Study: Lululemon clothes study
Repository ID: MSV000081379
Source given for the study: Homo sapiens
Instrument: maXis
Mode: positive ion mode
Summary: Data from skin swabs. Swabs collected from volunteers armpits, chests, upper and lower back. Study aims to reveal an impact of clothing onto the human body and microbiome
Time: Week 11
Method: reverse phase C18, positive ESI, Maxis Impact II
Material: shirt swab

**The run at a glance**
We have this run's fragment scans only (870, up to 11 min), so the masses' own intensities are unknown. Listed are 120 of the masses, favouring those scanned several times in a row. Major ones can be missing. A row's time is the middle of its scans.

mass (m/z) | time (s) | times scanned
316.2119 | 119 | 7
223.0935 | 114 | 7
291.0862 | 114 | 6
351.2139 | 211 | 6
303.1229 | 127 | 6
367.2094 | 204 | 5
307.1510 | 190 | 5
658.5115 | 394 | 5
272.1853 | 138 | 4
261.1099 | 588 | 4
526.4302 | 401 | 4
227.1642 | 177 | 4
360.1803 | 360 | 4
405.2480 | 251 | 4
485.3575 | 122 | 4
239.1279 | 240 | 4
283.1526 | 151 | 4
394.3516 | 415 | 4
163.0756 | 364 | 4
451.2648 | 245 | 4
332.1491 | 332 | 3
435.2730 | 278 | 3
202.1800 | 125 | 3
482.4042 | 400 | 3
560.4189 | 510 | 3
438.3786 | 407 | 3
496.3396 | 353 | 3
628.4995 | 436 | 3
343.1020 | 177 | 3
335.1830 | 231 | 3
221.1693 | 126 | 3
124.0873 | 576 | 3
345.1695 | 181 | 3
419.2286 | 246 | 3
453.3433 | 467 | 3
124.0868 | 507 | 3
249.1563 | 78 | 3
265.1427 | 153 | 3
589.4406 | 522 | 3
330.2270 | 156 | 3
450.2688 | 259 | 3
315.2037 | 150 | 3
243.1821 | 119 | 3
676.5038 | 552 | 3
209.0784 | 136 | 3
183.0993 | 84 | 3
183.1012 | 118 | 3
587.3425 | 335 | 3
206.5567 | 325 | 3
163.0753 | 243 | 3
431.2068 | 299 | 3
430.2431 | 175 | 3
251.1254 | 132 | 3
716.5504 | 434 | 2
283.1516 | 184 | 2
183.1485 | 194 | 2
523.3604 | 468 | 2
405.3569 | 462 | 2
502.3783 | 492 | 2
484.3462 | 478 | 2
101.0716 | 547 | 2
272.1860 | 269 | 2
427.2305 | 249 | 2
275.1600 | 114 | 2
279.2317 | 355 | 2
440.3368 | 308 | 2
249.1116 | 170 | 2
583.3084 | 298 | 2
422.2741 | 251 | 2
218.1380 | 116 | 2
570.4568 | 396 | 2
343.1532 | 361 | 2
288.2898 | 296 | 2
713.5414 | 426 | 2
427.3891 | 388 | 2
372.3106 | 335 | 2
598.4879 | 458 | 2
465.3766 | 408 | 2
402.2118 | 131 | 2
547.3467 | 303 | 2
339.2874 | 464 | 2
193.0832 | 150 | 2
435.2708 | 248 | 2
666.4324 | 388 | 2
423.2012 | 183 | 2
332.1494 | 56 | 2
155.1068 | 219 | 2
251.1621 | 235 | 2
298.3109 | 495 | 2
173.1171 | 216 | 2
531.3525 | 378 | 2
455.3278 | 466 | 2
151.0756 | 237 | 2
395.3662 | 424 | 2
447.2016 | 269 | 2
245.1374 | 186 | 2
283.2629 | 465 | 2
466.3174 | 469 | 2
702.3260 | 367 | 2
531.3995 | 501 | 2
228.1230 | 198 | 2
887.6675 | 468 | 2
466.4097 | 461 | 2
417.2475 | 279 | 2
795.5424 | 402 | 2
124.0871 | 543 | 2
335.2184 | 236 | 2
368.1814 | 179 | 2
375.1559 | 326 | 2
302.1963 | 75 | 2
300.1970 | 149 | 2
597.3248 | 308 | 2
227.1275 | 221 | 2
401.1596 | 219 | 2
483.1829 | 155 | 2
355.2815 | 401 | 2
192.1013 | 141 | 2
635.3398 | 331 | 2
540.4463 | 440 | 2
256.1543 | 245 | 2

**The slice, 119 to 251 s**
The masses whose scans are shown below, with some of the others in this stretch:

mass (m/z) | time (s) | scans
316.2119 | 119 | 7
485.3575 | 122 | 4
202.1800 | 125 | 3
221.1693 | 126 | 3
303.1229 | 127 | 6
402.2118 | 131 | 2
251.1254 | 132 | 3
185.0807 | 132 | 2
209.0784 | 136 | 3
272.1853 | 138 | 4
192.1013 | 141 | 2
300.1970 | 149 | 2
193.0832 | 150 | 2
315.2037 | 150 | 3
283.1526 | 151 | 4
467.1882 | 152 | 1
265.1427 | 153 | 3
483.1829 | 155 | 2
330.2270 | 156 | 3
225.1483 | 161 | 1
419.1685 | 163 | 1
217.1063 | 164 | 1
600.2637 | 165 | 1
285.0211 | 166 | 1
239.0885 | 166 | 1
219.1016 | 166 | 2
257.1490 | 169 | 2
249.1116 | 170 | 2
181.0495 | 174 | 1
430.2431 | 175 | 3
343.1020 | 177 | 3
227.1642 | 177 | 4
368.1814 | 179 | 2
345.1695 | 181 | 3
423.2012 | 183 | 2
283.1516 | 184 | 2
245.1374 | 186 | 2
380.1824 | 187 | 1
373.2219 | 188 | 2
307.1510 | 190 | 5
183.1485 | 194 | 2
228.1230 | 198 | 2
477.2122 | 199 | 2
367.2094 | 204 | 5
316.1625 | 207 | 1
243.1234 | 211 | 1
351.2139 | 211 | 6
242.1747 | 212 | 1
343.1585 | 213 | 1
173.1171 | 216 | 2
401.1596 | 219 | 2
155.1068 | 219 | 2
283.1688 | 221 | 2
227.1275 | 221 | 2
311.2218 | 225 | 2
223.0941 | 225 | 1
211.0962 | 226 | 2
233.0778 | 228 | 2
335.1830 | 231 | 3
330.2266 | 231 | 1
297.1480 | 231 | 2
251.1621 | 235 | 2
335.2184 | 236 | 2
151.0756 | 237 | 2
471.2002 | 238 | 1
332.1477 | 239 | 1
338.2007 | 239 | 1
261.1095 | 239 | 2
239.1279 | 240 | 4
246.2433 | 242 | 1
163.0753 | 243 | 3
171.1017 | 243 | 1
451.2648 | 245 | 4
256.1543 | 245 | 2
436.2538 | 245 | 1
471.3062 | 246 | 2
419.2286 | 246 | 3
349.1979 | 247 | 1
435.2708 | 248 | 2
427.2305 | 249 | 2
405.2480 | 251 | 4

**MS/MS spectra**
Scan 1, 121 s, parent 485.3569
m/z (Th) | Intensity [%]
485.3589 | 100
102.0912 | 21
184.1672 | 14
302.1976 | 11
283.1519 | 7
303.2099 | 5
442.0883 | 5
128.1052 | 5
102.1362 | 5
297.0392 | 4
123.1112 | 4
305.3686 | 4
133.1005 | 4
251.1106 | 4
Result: Tentative composition C26H49N2O6+.

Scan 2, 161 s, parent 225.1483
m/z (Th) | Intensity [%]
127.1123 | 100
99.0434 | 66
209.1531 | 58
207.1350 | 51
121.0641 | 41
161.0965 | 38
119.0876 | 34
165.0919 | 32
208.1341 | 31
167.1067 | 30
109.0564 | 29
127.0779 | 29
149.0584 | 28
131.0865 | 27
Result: Ion formula C13H21O3+; adduct and structure open.

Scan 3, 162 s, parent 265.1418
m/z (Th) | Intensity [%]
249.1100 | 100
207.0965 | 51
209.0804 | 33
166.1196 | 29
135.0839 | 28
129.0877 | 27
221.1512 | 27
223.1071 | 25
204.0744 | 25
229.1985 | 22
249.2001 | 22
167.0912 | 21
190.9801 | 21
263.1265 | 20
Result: Precursor loses CO2 to 221.1512, C4H8 to 209.0804.

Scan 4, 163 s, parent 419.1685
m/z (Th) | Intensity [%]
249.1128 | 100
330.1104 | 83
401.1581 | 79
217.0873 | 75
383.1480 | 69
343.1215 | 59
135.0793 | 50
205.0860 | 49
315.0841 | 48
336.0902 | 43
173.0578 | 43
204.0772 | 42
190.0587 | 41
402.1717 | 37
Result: [M+H]+ of C22H26O8; best candidate, uncertain: syringaresinol, COc1cc(C2OCC3C(c4cc(OC)c(O)c(OC)c4)OCC23)cc(OC)c1O. Likely class: Furanoid lignans.
Peaks:
  135.0793 C9H11O+
  173.0578 C11H9O2+
  205.0860 C12H13O3+
  217.0873 C13H13O3+
  249.1128 C14H17O4+
  315.0841 C17H15O6+
  343.1215 C19H19O6+ loss of C3H8O2
  383.1480 C22H23O6+ loss of 2 H2O
  401.1581 C22H25O7+ loss of H2O
Chance of each structure for C22H26O8 [M+H]+:
  syringaresinol, COc1cc(C2OCC3C(c4cc(OC)c(O)c(OC)c4)OCC23)cc(OC)c1O, p=56%
  other, p=44%

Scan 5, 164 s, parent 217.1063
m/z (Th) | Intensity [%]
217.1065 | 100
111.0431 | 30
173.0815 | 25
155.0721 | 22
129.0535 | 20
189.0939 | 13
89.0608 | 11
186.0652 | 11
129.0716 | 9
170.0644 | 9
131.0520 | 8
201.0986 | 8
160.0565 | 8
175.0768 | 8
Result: Ion formula C10H17O5+; adduct and structure open. This scan alone may not settle the call.

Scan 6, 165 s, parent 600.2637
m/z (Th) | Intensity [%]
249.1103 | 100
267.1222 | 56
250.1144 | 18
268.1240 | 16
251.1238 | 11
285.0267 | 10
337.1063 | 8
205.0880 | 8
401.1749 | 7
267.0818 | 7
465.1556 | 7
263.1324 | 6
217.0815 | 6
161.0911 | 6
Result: [M+NH4]+ of C28H38O13; a weak lead is Lyoniresinol 9'-glucoside, COc1cc(C2c3c(cc(OC)c(O)c3OC)CC(CO)C2COC2OC(CO)C(O)C(O)C2O)cc(OC)c1O or something close to it.
Peaks:
  249.1103 C14H17O4+
  267.0818 C20H11O+
  267.1222 C14H19O5+
  465.1556 C19H29O13+

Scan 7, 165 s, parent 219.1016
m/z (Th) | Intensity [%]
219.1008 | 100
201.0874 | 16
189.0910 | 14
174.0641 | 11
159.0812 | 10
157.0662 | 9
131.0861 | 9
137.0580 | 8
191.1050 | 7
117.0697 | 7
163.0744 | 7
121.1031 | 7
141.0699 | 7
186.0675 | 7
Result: Ion formula C13H15O3+; adduct and structure open.
Peaks:
  117.0697 C9H9+
  121.1031 C9H13+ loss of C4H2O3
  131.0861 C10H11+ loss of C3H4O3
  137.0580 C8H9O2+ loss of C5H6O
  141.0699 C11H9+ loss of C2H6O3
  157.0662 C11H9O+ loss of C2H6O2
  159.0812 C11H11O+ loss of C2H4O2
  163.0744 C10H11O2+ loss of C3H4O
  189.0910 C12H13O2+ loss of CH2O
  191.1050 C12H15O2+ loss of CO
  219.1008 C13H15O3+ precursor
Chance of each structure:
  CC(=O)c1ccc2c(c1)C(O)C(C(C)(C)O)O2 as [M+H-H2O]+, p=13%
  3-ethenyl-5-methoxy-3,6-dimethyl-2-benzofuran-1-one, C=CC1(C)OC(=O)c2cc(C)c(OC)cc21 as [M+H]+, p=3%
  other, p=84%

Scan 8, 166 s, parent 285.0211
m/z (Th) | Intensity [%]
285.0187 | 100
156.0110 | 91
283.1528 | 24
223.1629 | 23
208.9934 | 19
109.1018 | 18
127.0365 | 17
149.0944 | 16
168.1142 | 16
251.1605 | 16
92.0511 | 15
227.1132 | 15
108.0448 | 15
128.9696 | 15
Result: [M+H]+ of C10H9ClN4O2S; best candidate, uncertain: Sulfachloropyridazine, Nc1ccc(S(=O)(=O)Nc2ccc(Cl)nn2)cc1.

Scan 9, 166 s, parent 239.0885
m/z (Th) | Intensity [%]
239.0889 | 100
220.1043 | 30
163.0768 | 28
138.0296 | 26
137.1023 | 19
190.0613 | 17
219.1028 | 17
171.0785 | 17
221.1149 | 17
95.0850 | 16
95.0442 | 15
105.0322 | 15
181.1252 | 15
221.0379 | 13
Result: Ion formula C10H16NaO5+; adduct and structure open. This ion alone may not settle the call.

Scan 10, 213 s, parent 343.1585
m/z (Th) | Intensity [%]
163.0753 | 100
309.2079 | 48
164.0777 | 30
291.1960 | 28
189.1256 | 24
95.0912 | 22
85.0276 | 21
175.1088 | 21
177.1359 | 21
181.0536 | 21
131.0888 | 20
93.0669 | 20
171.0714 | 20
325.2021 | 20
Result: No annotation.

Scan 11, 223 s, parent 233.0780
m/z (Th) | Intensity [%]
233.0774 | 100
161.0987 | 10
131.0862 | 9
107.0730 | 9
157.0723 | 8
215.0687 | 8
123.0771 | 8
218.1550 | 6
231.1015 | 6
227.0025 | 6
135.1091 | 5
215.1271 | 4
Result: Tentative composition C11H14NaO4+. This ion alone may not settle the call.

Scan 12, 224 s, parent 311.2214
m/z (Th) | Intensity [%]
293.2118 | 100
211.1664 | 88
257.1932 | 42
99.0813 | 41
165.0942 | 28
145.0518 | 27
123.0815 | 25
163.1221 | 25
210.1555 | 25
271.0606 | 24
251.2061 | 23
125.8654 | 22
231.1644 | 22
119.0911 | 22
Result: Precursor loses H2O to 293.2118.

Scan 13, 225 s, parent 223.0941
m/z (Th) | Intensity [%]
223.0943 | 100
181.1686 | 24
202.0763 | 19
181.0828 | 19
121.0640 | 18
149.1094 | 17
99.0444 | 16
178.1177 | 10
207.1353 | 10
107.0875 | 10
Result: Tentative composition C10H16NaO4+. This ion alone may not settle the call.

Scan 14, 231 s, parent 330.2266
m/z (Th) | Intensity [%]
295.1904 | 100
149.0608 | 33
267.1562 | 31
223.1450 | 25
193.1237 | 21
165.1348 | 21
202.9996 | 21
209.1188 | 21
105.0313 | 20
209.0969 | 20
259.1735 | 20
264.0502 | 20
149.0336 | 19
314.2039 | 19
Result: Tentative composition C17H32NO5+. This scan alone may not settle the call. Much of the strong signal is not assigned to this ion.

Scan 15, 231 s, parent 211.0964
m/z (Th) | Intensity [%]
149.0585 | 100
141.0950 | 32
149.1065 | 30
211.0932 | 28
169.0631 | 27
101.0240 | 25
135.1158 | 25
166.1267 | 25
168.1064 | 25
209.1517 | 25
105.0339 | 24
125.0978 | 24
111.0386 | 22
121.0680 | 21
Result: Tentative composition C11H15O4+. Much of the strong signal is not assigned to this ion.

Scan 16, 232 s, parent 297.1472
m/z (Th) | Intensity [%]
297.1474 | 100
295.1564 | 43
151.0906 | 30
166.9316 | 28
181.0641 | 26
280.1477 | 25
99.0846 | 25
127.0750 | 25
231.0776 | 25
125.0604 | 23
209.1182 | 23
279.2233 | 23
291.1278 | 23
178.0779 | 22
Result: Tentative composition C19H21O3+. This scan alone may not settle the call. Much of the strong signal is not assigned to this ion.

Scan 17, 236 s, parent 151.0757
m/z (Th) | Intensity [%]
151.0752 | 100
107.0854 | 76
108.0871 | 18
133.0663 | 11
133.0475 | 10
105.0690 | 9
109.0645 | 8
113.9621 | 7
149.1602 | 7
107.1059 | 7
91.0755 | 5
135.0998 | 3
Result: Likely formula C9H10O2 ([M+H]+, ion C9H11O2+).
Peaks:
  105.0690 C8H9+ loss of CH2O2
  107.0854 C8H11+ loss of CO2
  109.0645 C7H9O+ loss of C2H2O
  133.0663 C9H9O+ loss of H2O
  151.0752 C9H11O2+ precursor
Chance of each structure for C9H10O2 [M+H]+:
  3,4-Dimethylbenzoic acid, Cc1ccc(C(=O)O)cc1C, p=9%
  3,5-dimethylbenzoic acid, Cc1cc(C)cc(C(=O)O)c1, p=7%
  2,4-dimethylbenzoic acid, Cc1ccc(C(=O)O)c(C)c1, p=3%
  other, p=81%

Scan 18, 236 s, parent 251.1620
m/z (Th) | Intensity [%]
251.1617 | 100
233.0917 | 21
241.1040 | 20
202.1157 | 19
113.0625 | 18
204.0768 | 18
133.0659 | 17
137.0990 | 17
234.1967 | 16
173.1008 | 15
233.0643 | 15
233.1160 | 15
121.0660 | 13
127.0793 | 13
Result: Tentative composition C15H23O3+. This scan alone may not settle the call. Much of the strong signal is not assigned to this ion.

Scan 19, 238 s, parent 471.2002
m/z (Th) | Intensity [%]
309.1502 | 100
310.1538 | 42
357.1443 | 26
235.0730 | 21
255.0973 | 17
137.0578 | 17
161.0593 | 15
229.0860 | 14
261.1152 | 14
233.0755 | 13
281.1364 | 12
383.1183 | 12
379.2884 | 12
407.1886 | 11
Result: Tentative composition C26H31O8+. This scan alone may not settle the call.
Peaks:
  161.0593 C10H9O2+
  229.0860 C14H13O3+
  235.0730 C16H11O2+
  261.1152 C15H17O4+
  281.1364 C15H21O5+
  309.1502 C20H21O3+
  407.1886 C25H27O5+ loss of CH2O2 + H2O

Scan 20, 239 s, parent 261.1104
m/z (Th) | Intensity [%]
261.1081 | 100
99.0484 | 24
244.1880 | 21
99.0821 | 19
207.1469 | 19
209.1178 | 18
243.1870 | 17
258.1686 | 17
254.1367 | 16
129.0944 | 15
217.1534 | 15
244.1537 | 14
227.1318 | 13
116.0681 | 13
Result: Tentative composition C13H18NaO4+. This ion alone may not settle the call. Much of the strong signal is not assigned to this ion.

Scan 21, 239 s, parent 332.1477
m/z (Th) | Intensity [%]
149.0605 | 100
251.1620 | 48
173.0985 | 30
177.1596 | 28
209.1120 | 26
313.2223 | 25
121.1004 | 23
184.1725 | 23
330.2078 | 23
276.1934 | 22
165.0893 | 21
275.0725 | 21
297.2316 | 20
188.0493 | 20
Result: Tentative composition C18H22NO5+. This scan alone may not settle the call. Much of the strong signal is not assigned to this ion.

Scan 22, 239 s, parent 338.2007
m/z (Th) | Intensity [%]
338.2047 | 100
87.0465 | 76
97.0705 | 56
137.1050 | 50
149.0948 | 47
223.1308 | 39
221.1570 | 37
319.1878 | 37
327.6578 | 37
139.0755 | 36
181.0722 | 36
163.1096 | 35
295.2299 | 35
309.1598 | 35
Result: Tentative composition C15H25N6O3+. The selected precursor is its M+1 isotope peak.

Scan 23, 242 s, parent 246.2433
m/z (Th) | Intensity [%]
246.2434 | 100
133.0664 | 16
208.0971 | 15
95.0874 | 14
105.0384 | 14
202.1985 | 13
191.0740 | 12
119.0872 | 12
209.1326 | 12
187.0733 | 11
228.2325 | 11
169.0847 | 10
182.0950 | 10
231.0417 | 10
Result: Tentative composition C14H32NO2+. This scan alone may not settle the call.

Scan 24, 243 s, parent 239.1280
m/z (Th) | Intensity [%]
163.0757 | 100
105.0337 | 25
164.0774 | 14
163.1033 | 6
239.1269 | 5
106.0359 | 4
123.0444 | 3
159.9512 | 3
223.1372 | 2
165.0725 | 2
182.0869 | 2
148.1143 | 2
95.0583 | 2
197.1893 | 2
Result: Likely formula C13H18O4 ([M+H]+, ion C13H19O4+). This scan alone may not settle the call.
Peaks:
  105.0337 C7H5O+
  163.0757 C10H11O2+ loss of C3H8O2
  239.1269 C13H19O4+ precursor
Chance of each structure for C13H18O4 [M+H]+:
  1-(2-hydroxypropoxy)propan-2-yl benzoate, CC(O)COCC(C)OC(=O)c1ccccc1, p=17%
  1-(1-hydroxypropan-2-yloxy)propan-2-yl benzoate, CC(CO)OCC(C)OC(=O)c1ccccc1, p=8%
  2-(2-hydroxypropoxy)propyl benzoate, CC(O)COC(C)COC(=O)c1ccccc1, p=8%
  3-(3-hydroxypropoxy)propyl benzoate, O=C(OCCCOCCCO)c1ccccc1, p=5%
  2-(1-hydroxypropan-2-yloxy)propyl benzoate, CC(CO)OC(C)COC(=O)c1ccccc1, p=4%
  other, p=58%

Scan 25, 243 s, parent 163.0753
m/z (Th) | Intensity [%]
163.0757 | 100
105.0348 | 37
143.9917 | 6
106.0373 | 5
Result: Tentative composition C10H11O2+. May be an in-source fragment.
Peaks:
  105.0348 C7H5O+ loss of C3H6O
  163.0757 C10H11O2+ precursor

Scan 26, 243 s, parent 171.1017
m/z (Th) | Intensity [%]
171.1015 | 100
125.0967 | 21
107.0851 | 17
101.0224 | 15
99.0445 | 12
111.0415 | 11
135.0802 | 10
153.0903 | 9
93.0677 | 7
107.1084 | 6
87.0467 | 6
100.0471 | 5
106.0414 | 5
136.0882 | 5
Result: Likely formula C9H14O3 ([M+H]+, ion C9H15O3+).
Peaks:
  99.0445 C5H7O2+ loss of C4H8O
  101.0224 C4H5O3+ loss of C5H10
  107.0851 C8H11+ loss of CH2O2 + H2O
  125.0967 C8H13O+ loss of CH2O2
  135.0802 C9H11O+ loss of 2 H2O
  153.0903 C9H13O2+ loss of H2O
  171.1015 C9H15O3+ precursor
Chance of each structure for C9H14O3 [M+H]+:
  4-methoxy-2-propyl-2,3-dihydropyran-6-one, CCCC1CC(OC)=CC(=O)O1, p=10%
  other, p=90%

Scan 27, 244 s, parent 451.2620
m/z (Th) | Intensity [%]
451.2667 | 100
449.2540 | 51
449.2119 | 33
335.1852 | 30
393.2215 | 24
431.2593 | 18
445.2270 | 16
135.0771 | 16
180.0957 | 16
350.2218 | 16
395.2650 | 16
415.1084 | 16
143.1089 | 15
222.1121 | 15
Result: Precursor loses HF to 431.2593.

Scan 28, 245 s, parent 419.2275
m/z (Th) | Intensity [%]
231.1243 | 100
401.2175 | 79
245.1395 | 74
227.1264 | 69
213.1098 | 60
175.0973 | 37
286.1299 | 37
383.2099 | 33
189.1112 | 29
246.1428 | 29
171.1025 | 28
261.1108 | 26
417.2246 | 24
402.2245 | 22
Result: Tentative composition C20H35O9+.
Peaks:
  171.1025 C9H15O3+
  175.0973 C8H15O4+
  189.1112 C9H17O4+
  213.1098 C11H17O4+
  227.1264 C12H19O4+
  231.1243 C11H19O5+
  245.1395 C12H21O5+
  383.2099 C20H31O7+ loss of 2 H2O
  401.2175 C20H33O8+ loss of H2O

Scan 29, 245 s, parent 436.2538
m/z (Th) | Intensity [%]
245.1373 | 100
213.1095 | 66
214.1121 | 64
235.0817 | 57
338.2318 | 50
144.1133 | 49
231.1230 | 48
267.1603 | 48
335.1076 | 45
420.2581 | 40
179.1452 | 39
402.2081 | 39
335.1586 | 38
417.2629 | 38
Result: Ion formula C20H38NO9+; adduct and structure open. This scan alone may not settle the call.

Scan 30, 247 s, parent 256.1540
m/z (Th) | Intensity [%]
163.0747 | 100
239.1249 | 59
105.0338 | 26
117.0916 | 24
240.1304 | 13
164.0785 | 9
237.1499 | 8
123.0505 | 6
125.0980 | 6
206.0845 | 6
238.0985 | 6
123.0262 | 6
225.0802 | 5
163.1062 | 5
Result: Elutes with scan 24, and together they fit one molecule, C13H18O4, as [M+H]+ there and [M+NH4]+ here. So this ion is probably C13H22NO4+.
Peaks:
  105.0338 C7H5O+
  117.0916 C6H13O2+
  125.0980 C8H13O+
  163.0747 C10H11O2+

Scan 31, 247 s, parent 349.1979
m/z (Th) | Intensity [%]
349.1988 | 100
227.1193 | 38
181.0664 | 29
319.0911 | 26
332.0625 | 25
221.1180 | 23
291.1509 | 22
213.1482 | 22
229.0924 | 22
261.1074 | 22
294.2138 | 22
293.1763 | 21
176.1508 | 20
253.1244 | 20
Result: Tentative composition C20H29O5+. This scan alone may not settle the call. Much of the strong signal is not assigned to this ion.

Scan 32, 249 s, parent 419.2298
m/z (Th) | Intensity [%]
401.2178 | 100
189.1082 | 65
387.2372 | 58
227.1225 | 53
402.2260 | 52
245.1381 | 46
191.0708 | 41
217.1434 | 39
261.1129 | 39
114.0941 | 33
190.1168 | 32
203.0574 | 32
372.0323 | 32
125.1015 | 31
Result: Tentative composition C20H35O9+. This scan alone may not settle the call. Much of the strong signal is not assigned to this ion.

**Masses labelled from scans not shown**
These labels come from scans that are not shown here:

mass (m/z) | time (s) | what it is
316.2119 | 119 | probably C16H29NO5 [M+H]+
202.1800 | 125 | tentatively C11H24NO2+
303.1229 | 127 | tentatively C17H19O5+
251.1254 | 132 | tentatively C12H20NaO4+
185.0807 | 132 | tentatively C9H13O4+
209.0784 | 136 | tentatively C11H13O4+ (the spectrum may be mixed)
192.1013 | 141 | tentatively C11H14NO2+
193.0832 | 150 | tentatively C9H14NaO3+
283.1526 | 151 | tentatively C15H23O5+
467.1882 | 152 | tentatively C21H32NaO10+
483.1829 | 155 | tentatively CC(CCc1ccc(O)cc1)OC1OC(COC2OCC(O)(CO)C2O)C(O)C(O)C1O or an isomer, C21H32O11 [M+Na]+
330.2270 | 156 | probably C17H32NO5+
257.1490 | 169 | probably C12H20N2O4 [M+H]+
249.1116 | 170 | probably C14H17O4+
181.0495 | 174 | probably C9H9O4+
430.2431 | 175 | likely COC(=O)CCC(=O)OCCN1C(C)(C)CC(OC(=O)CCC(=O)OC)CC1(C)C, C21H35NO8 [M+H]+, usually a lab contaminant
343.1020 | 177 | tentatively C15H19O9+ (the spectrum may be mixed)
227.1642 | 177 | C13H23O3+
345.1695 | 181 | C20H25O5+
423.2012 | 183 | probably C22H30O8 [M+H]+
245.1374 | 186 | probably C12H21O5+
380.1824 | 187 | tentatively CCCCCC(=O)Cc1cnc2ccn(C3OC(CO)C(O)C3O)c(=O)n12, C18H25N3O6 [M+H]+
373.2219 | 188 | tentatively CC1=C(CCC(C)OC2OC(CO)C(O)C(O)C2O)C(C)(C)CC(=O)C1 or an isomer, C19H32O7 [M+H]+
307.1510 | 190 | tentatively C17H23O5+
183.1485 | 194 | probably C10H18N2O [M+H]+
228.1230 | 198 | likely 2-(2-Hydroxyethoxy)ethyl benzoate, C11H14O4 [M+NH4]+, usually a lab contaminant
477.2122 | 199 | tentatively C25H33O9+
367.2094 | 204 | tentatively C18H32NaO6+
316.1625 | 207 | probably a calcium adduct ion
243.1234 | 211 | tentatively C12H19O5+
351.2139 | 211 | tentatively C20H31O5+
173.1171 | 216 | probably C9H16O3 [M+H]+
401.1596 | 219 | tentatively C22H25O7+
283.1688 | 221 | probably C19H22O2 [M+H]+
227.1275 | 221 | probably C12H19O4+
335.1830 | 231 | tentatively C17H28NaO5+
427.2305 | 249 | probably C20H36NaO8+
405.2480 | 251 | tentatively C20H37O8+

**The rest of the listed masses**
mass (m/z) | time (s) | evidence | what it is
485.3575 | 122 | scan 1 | tentatively C26H49N2O6+
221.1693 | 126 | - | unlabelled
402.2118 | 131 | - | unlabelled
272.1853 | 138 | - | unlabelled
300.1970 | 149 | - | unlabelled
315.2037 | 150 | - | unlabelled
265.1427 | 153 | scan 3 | unlabelled
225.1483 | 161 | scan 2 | probably C13H21O3+
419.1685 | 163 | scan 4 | tentatively syringaresinol, C22H26O8 [M+H]+
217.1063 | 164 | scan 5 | probably C10H17O5+
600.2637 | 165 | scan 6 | tentatively Lyoniresinol 9'-glucoside or an isomer, C28H38O13 [M+NH4]+
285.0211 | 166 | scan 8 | tentatively Sulfachloropyridazine, C10H9ClN4O2S [M+H]+, often an added standard
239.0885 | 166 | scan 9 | probably C10H16NaO5+
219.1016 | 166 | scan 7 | C13H15O3+
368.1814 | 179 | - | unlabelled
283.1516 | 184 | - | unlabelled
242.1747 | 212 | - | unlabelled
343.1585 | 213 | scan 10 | unlabelled
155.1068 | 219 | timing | probably [M+H-H2O]+ of the molecule that gives 173.1171 (C9H16O3)
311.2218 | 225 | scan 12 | unlabelled
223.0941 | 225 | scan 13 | tentatively C10H16NaO4+
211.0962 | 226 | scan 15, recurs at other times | tentatively C11H15O4+ (the spectrum may be mixed) (perhaps background, or a peak's tail)
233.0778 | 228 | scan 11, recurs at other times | tentatively C11H14NaO4+ (perhaps background, or a peak's tail)
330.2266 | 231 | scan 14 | tentatively C17H32NO5+ (the spectrum may be mixed)
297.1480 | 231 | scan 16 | tentatively C19H21O3+ (the spectrum may be mixed)
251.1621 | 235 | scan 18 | tentatively C15H23O3+ (the spectrum may be mixed)
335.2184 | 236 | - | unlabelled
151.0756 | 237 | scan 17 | probably C9H10O2 [M+H]+
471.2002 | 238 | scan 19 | tentatively C26H31O8+
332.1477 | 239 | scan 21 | tentatively C18H22NO5+ (the spectrum may be mixed)
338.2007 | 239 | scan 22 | perhaps an isotope peak of C15H25N6O3+
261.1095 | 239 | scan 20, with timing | probably [M+Na]+ of the molecule that gives 239.1279 (C13H18O4)
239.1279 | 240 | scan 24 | probably C13H18O4 [M+H]+
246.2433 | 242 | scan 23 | tentatively C14H32NO2+
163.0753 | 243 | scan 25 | tentatively C10H11O2+
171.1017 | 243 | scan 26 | probably C9H14O3 [M+H]+
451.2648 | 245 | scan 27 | unlabelled
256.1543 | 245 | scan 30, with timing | probably [M+NH4]+ of the molecule that gives 239.1279 (C13H18O4)
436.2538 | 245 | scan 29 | probably C20H38NO9+
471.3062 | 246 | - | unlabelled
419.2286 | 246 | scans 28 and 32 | tentatively C20H35O9+
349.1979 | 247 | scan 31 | tentatively C20H29O5+ (the spectrum may be mixed)
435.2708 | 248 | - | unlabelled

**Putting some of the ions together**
- At 216 s, 2 masses probably come from one molecule, C9H16O3: 173.1171 [M+H]+ and 155.1068 [M+H-H2O]+.
- At 240 s, 3 masses probably come from one molecule, C13H18O4: 239.1279 [M+H]+, 261.1095 [M+Na]+ and 256.1543 [M+NH4]+.